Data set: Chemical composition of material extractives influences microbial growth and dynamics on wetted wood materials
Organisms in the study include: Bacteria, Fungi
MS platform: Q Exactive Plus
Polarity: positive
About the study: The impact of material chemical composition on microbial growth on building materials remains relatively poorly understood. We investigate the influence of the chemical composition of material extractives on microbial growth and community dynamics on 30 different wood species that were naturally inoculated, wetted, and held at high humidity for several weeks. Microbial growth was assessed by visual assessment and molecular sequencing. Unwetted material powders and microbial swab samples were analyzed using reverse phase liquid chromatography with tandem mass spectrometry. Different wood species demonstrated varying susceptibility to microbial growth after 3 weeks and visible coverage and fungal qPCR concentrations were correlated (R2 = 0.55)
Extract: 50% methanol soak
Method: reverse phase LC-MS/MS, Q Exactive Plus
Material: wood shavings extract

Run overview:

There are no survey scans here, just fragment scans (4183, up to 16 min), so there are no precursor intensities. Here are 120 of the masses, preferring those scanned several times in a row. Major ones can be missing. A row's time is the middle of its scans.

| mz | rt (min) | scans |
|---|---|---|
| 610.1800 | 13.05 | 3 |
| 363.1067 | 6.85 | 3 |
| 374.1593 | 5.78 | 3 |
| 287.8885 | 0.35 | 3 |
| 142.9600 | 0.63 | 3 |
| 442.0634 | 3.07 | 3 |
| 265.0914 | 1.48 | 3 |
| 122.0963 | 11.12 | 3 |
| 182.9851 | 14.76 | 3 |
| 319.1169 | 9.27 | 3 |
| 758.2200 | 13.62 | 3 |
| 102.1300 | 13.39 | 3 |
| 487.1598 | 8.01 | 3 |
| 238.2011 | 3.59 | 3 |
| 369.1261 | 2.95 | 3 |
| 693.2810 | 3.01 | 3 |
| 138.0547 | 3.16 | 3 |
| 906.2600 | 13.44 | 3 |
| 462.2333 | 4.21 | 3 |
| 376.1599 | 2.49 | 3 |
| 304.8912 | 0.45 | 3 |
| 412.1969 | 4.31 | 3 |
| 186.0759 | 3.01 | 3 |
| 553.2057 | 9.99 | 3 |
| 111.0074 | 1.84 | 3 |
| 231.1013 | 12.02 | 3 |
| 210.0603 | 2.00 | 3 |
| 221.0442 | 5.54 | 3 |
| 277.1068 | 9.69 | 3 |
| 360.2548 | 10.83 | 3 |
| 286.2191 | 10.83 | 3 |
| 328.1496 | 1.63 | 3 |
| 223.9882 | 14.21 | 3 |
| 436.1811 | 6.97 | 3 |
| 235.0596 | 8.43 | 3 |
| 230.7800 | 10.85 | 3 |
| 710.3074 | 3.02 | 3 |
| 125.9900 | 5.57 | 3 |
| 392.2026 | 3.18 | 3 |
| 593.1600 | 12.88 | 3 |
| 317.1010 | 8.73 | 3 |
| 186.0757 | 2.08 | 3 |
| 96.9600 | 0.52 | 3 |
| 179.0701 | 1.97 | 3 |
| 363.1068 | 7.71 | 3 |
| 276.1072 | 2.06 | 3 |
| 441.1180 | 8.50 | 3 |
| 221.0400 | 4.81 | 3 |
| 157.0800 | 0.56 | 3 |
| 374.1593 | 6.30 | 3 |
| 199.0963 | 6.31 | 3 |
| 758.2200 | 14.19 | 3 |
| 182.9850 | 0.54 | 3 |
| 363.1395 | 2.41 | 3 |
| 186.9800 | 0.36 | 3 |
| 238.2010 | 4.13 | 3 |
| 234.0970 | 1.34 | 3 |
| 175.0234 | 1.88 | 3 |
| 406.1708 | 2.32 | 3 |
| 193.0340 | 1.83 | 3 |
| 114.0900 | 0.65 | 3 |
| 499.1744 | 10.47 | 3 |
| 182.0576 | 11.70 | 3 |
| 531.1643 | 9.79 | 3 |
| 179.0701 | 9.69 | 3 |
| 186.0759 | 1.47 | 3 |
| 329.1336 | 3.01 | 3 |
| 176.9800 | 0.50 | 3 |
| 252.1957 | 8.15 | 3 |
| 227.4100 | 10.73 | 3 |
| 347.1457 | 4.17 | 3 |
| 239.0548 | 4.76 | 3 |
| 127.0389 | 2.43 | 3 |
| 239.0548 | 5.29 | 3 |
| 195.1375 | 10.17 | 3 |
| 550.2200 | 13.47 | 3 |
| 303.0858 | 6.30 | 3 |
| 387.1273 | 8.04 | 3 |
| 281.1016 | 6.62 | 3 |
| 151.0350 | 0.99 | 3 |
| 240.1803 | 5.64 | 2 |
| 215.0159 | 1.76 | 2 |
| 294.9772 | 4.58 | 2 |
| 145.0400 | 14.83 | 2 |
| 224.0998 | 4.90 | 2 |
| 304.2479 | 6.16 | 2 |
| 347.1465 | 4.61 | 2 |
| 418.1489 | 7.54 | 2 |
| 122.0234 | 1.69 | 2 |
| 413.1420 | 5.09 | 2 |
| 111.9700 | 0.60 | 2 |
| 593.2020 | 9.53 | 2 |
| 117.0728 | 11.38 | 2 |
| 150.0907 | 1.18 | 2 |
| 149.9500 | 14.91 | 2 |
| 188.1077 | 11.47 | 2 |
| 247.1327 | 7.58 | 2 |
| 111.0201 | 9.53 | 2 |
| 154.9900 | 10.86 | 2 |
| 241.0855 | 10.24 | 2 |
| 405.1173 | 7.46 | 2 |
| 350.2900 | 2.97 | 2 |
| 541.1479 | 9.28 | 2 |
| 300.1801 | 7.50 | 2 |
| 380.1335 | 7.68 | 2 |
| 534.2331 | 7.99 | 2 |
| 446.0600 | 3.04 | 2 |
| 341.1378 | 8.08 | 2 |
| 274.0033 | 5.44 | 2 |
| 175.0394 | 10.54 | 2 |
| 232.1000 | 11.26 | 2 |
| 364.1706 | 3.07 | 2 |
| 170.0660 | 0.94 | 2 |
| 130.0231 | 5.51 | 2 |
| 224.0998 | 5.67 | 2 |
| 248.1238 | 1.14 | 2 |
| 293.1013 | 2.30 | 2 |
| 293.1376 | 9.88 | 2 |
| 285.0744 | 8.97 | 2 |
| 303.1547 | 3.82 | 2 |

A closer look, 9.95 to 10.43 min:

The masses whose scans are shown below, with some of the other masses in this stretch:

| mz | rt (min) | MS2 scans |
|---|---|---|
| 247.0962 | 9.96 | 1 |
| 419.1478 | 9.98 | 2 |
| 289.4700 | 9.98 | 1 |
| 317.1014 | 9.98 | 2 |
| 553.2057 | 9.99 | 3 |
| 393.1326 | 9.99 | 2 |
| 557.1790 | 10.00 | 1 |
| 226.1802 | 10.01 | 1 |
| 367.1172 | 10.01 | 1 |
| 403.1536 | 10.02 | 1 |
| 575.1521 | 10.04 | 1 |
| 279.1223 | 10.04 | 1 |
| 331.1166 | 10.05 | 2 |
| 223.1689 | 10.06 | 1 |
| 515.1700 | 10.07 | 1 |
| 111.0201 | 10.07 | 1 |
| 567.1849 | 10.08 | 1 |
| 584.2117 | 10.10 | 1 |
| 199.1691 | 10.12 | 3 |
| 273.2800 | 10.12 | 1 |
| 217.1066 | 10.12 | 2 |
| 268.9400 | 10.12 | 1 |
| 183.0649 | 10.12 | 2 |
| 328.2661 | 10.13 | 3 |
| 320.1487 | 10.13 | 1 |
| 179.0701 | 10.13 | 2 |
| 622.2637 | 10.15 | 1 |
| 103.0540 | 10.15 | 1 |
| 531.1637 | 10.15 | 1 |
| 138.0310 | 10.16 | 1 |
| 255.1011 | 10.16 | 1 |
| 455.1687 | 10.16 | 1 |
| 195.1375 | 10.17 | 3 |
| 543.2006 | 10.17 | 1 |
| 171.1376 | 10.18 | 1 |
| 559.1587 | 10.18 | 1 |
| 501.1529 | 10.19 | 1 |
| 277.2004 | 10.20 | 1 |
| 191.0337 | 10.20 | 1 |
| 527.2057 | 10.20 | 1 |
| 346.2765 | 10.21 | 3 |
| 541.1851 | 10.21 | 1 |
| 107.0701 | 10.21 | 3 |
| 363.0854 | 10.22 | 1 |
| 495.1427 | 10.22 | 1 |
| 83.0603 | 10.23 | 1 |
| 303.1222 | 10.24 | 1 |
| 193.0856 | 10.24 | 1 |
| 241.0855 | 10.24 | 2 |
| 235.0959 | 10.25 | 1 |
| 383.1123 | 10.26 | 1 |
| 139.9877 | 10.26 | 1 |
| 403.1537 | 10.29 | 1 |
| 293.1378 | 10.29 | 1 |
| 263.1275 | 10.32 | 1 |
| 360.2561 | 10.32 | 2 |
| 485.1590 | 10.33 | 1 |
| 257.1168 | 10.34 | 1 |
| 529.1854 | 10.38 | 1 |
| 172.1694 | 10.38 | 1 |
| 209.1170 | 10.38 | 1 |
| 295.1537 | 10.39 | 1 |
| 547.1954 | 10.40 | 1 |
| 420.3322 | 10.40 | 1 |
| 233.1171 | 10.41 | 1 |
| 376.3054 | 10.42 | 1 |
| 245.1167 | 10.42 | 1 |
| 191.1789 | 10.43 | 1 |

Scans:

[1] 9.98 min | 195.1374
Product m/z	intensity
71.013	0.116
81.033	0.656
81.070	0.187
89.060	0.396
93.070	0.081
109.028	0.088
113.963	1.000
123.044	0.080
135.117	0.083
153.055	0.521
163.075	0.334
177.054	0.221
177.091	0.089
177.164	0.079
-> Likely formula C12H18O2 ([M+H]+, ion C12H19O2+). Some main peaks are unassigned, so the spectrum may be mixed.

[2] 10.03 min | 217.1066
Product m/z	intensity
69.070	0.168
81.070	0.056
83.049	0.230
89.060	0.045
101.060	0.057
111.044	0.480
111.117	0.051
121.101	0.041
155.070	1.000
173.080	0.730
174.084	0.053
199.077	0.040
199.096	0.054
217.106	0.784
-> Tentatively Lactone G (AA-DEG), O=C1CCCCC(=O)OCCOCCO1 (C10H16O5, [M+H]+).
Annotated peaks: 217.106 = C10H17O5+ (precursor) | 199.096 = C10H15O4+ loss of H2O | 173.080 = C8H13O4+ loss of C2H4O | 155.070 = C8H11O3+ loss of C2H6O2 | 121.101 = C9H13+ loss of CH4O5 | 111.117 = C8H15+ loss of C2H2O5 | 111.044 = C6H7O2+ loss of C4H10O3 | 101.060 = C5H9O2+ loss of C5H8O3 | 89.060 = C4H9O2+ loss of C6H8O3 | 83.049 = C5H7O+ loss of C5H10O4 | 81.070 = C6H9+ loss of C4H8O5 | 69.070 = C5H9+ loss of C5H8O5
Ranked candidates: Lactone G (AA-DEG), O=C1CCCCC(=O)OCCOCCO1 as [M+H]+: 66% | bis(2-hydroxyethyl) hexanedioate, O=C(CCCCC(=O)OCCO)OCCO as [M+H-H2O]+: 7% | 6-[2-(2-hydroxyethoxy)ethoxy]-6-oxohexanoic acid, O=C(O)CCCCC(=O)OCCOCCO as [M+H-H2O]+: 6% | none of these: 21%

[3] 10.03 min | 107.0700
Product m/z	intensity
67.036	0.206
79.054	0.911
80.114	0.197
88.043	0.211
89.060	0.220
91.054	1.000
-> Likely formula C4H10O3 ([M+H]+, ion C4H11O3+).

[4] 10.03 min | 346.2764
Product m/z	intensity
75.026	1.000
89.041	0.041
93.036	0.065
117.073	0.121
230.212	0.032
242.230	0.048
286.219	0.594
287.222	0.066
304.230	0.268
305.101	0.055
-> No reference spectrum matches. Formula candidates: C19H40NO2S+, score 0.19. Losses from the precursor: C3H6 to 304.230.

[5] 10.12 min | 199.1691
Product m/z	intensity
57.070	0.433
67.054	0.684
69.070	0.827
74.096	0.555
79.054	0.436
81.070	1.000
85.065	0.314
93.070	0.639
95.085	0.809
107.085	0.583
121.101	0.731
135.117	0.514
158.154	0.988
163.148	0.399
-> Likely formula C12H22O2 ([M+H]+, ion C12H23O2+).
Annotated peaks: 163.148 = C12H19+ loss of 2 H2O | 135.117 = C10H15+ | 121.101 = C9H13+ | 107.085 = C8H11+ | 95.085 = C7H11+ loss of C5H12O2 | 93.070 = C7H9+ | 85.065 = C5H9O+ loss of C7H14O | 81.070 = C6H9+ loss of C6H14O2 | 79.054 = C6H7+ | 69.070 = C5H9+ loss of C7H14O2 | 67.054 = C5H7+ loss of C7H16O2 | 57.070 = C4H9+ loss of C8H14O2

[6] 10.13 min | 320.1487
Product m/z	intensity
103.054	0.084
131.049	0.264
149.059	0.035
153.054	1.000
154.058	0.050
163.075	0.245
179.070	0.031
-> Best ion formula, uncertain: C17H22NO5+.
Annotated peaks: 163.075 = C10H11O2+ loss of C7H11NO3 | 153.054 = C8H9O3+ loss of C9H13NO2 | 131.049 = C9H7O+ loss of C8H15NO4 | 103.054 = C8H7+

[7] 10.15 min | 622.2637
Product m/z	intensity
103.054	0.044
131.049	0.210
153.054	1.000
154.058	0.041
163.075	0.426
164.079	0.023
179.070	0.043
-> Likely formula C17H18O5 ([2M+NH4]+, ion C34H40NO10+). Another ion of the same compound would help confirm this.
Annotated peaks: 179.070 = C10H11O3+ | 163.075 = C10H11O2+ | 153.054 = C8H9O3+ | 131.049 = C9H7O+ | 103.054 = C8H7+

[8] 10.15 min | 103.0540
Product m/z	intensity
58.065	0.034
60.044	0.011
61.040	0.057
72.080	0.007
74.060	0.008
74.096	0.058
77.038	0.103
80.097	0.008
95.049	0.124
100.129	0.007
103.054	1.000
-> Best ion formula, uncertain: C8H7+. Another ion of the same compound would help confirm this.

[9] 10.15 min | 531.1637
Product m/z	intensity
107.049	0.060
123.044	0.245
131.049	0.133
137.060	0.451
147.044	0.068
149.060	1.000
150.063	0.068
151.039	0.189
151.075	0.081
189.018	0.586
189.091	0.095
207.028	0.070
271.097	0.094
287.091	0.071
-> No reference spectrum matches. Formula candidates: C30H27O9+, score 0.16.

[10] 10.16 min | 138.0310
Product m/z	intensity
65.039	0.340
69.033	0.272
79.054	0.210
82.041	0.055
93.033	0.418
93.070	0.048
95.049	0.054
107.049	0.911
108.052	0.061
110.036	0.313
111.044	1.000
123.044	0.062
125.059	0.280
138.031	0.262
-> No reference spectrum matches. No confident formula. Losses from the precursor: CO to 110.036. By mass alone: 65.039 C5H5+.

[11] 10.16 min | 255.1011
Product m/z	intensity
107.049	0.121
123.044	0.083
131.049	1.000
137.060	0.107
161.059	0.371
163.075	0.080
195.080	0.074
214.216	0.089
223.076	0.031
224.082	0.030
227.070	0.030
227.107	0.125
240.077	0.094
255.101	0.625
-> Composition C16H15O3+; not identified further.
Annotated peaks: 255.101 = C16H15O3+ (precursor) | 227.107 = C15H15O2+ loss of CO | 195.080 = C14H11O+ loss of C2H4O2 | 163.075 = C10H11O2+ loss of C6H4O | 161.059 = C10H9O2+ loss of C6H6O | 137.060 = C8H9O2+ loss of C8H6O | 131.049 = C9H7O+ loss of C7H8O2 | 123.044 = C7H7O2+ loss of C9H8O | 107.049 = C7H7O+ loss of C9H8O2

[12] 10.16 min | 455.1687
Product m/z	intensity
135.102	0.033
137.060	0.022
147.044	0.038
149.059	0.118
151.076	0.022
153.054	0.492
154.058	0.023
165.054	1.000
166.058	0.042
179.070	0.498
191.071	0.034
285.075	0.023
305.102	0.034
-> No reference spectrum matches. Formula candidates: C25H27O8+, score 0.46.

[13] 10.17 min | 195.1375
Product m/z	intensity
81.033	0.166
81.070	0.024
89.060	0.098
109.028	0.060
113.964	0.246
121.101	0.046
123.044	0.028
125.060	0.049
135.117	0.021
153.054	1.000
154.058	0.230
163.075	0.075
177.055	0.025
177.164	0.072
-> Likely formula C12H18O2 ([M+H]+, ion C12H19O2+). Some main peaks are unassigned, so the spectrum may be mixed.

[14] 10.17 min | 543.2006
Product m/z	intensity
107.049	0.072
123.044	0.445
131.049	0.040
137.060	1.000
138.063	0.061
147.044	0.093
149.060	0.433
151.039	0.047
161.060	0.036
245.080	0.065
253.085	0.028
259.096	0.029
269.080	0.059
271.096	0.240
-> Composition C32H31O8+; not identified further. Class: Isoflavonoids.
Annotated peaks: 271.096 = C16H15O4+ | 269.080 = C16H13O4+ | 245.080 = C14H13O4+ | 151.039 = C8H7O3+ | 149.060 = C9H9O2+ | 147.044 = C9H7O2+ | 137.060 = C8H9O2+ | 123.044 = C7H7O2+ | 107.049 = C7H7O+

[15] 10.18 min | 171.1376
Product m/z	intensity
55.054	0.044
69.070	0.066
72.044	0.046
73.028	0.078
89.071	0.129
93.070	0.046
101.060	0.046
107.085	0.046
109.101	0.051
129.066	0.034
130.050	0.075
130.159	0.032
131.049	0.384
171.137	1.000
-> Best ion formula, uncertain: C10H19O2+.

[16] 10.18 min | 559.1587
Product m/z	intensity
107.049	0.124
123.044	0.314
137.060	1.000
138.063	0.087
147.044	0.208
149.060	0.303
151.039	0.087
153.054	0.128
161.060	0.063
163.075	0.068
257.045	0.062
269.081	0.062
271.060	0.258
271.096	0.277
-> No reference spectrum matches. Formula candidates: C31H27O10+, score 0.17.

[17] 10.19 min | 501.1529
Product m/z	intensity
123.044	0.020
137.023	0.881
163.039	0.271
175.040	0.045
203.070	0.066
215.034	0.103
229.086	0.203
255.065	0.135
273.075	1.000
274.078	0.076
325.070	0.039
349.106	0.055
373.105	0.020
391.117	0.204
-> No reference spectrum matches. Formula candidates: C29H25O8+, score 0.17.

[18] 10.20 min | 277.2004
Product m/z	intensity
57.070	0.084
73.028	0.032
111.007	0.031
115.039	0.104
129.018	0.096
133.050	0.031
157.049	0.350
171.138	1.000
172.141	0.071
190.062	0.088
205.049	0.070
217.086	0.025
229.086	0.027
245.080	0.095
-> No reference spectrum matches. No confident formula. By mass alone: 57.070 C4H9+.

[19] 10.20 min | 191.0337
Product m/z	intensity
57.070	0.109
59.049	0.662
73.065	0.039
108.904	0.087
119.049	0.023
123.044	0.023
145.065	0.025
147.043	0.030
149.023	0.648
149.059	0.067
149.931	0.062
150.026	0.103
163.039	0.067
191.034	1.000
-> Likely formula C10H6O4 ([M+H]+, ion C10H7O4+).

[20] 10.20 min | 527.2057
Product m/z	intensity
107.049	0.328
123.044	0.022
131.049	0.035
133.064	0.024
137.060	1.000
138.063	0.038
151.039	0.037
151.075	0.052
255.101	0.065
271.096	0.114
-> Composition C32H31O7+; not identified further. Class: Isoflavonoids.
Annotated peaks: 271.096 = C16H15O4+ | 255.101 = C16H15O3+ | 151.075 = C9H11O2+ | 137.060 = C8H9O2+ | 107.049 = C7H7O+

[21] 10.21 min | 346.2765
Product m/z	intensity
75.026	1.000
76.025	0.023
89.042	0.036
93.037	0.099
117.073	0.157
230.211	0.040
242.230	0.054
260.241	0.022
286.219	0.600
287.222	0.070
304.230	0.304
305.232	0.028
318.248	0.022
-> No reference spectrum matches. Formula candidates: C19H40NO2S+, score 0.21. Losses from the precursor: C3H6 to 304.230.

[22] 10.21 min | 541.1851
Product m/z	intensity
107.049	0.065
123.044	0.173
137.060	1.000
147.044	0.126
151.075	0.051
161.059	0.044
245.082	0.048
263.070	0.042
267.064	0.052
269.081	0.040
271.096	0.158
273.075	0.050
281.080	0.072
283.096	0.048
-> Likely formula C32H28O8 ([M+H]+, ion C32H29O8+).
Annotated peaks: 283.096 = C17H15O4+ | 281.080 = C17H13O4+ | 273.075 = C15H13O5+ | 271.096 = C16H15O4+ | 269.081 = C16H13O4+ | 267.064 = C16H11O4+ | 263.070 = C17H11O3+ | 245.082 = C14H13O4+ | 161.059 = C10H9O2+ | 151.075 = C9H11O2+ | 147.044 = C9H7O2+ | 137.060 = C8H9O2+ | 123.044 = C7H7O2+ | 107.049 = C7H7O+

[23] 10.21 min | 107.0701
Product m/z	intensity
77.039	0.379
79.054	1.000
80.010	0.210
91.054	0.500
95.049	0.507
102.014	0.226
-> Composition C4H11O3+; not identified further. A better scan would help confirm this.

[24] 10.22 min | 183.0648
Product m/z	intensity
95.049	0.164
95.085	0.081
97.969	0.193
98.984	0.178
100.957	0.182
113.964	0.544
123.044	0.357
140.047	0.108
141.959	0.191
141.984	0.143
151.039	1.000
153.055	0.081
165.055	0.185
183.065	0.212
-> Likely formula C9H10O4 ([M+H]+, ion C9H11O4+).
Annotated peaks: 183.065 = C9H11O4+ (precursor) | 165.055 = C9H9O3+ loss of H2O | 153.055 = C8H9O3+ loss of CH2O | 151.039 = C8H7O3+ loss of CH4O | 123.044 = C7H7O2+ loss of C2H4O2 | 95.085 = C7H11+ loss of C2O4 | 95.049 = C6H7O+ loss of C3H4O3

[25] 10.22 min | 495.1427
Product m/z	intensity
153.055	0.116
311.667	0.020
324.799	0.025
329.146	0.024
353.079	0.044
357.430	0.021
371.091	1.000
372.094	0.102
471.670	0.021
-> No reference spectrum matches. Formula candidates: C22H27N2O9S+, score 0.09; C23H28O10P+, score 0.09.

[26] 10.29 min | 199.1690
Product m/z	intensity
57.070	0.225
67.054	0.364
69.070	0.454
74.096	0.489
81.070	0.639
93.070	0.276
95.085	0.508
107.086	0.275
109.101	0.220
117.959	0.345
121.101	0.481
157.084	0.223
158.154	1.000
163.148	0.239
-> Likely formula C12H22O2 ([M+H]+, ion C12H23O2+).
Annotated peaks: 163.148 = C12H19+ loss of 2 H2O | 121.101 = C9H13+ | 109.101 = C8H13+ loss of C4H10O2 | 107.086 = C8H11+ | 95.085 = C7H11+ loss of C5H12O2 | 93.070 = C7H9+ | 81.070 = C6H9+ loss of C6H14O2 | 69.070 = C5H9+ loss of C7H14O2 | 67.054 = C5H7+ loss of C7H16O2 | 57.070 = C4H9+ loss of C8H14O2

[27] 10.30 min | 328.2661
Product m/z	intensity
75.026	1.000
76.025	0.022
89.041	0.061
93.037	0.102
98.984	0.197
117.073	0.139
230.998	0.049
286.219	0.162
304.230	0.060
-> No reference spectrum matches. Formula candidates: C19H38NOS+, score 0.21. Losses from the precursor: C3H6 to 286.219.

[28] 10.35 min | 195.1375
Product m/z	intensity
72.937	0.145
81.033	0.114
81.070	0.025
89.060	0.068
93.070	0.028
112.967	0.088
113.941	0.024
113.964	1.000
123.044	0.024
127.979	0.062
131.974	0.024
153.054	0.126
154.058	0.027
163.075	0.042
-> Likely formula C12H18O2 ([M+H]+, ion C12H19O2+). Some main peaks are unassigned, so the spectrum may be mixed.

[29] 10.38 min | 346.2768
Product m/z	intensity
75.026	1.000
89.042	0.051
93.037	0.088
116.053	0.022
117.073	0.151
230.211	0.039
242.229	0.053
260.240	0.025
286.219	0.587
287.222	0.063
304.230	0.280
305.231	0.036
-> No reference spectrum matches. Formula candidates: C19H40NO2S+, score 0.27. Losses from the precursor: C3H6 to 304.230.

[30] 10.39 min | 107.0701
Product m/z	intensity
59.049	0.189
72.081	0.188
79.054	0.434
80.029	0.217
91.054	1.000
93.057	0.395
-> Best ion formula, uncertain: C4H11O3+. A better scan would help confirm this.

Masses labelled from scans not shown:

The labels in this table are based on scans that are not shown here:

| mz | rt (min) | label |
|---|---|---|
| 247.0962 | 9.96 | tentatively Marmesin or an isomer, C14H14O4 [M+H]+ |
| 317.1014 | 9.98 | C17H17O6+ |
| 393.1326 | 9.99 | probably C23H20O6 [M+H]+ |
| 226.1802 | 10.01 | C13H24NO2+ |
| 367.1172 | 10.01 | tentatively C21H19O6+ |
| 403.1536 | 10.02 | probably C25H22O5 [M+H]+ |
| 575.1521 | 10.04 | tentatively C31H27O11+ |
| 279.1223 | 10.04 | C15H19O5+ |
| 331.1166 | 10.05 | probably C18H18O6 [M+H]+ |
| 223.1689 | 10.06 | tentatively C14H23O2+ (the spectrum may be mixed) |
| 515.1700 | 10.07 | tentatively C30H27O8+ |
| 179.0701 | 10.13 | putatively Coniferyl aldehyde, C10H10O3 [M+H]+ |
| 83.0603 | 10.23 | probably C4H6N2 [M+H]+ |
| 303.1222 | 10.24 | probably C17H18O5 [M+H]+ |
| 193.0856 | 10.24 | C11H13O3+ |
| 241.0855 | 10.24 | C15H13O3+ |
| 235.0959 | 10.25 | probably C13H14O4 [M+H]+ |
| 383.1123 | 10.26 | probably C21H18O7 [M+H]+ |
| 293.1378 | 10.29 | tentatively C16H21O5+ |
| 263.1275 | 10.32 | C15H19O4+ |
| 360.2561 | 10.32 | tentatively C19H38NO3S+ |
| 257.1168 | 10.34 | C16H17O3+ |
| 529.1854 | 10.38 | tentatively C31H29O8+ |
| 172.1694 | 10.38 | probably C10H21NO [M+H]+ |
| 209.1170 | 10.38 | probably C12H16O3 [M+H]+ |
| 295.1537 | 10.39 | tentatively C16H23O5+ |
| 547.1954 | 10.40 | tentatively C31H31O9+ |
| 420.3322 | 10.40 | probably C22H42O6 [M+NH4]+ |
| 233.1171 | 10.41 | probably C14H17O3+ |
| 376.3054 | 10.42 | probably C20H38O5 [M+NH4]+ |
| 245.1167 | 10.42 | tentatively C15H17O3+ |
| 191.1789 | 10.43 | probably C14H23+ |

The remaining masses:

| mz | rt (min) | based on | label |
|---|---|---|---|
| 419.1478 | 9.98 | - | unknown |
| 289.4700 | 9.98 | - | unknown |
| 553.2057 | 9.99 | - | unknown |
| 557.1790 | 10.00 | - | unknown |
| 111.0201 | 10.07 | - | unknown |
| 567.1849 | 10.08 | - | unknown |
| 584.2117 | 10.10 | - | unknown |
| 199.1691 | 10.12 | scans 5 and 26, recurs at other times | probably C12H22O2 [M+H]+ (perhaps background, or a peak's tail) |
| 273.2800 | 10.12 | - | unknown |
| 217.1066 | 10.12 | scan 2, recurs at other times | tentatively Lactone G (AA-DEG), C10H16O5 [M+H]+, usually a lab contaminant (perhaps background, or a peak's tail) |
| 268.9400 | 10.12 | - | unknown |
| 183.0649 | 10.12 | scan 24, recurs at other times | probably C9H10O4 [M+H]+ (perhaps background, or a peak's tail) |
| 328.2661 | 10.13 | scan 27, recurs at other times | unknown (perhaps background, or a peak's tail) |
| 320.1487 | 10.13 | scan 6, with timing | probably [M+NH4]+ of the molecule that gives 622.2637 (C17H18O5) |
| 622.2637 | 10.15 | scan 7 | probably C17H18O5 [2M+NH4]+ |
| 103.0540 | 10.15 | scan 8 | tentatively C8H7+ |
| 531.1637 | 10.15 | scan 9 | unknown |
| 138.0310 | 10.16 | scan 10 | unknown |
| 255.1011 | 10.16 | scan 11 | C16H15O3+ |
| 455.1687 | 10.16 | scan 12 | unknown |
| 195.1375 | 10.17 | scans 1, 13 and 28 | probably C12H18O2 [M+H]+ (the spectrum may be mixed) |
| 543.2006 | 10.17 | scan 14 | C32H31O8+ |
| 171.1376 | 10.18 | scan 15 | tentatively C10H19O2+ |
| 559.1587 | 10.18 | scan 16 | unknown |
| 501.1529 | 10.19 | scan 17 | unknown |
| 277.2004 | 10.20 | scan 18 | unknown |
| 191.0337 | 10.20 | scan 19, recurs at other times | probably C10H6O4 [M+H]+ (perhaps background, or a peak's tail) |
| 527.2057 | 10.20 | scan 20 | C32H31O7+ |
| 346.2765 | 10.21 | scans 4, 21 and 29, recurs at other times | unknown (perhaps background, or a peak's tail) |
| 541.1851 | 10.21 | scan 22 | probably C32H28O8 [M+H]+ |
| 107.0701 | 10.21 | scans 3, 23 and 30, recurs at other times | probably C4H10O3 [M+H]+ (perhaps background, or a peak's tail) |
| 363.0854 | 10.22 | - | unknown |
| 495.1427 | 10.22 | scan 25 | unknown |
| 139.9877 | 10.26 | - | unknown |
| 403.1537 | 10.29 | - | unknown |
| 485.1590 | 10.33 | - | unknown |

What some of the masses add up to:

- At 10.15 min, 2 masses probably come from one molecule, C17H18O5: 622.2637 [2M+NH4]+ and 320.1487 [M+NH4]+.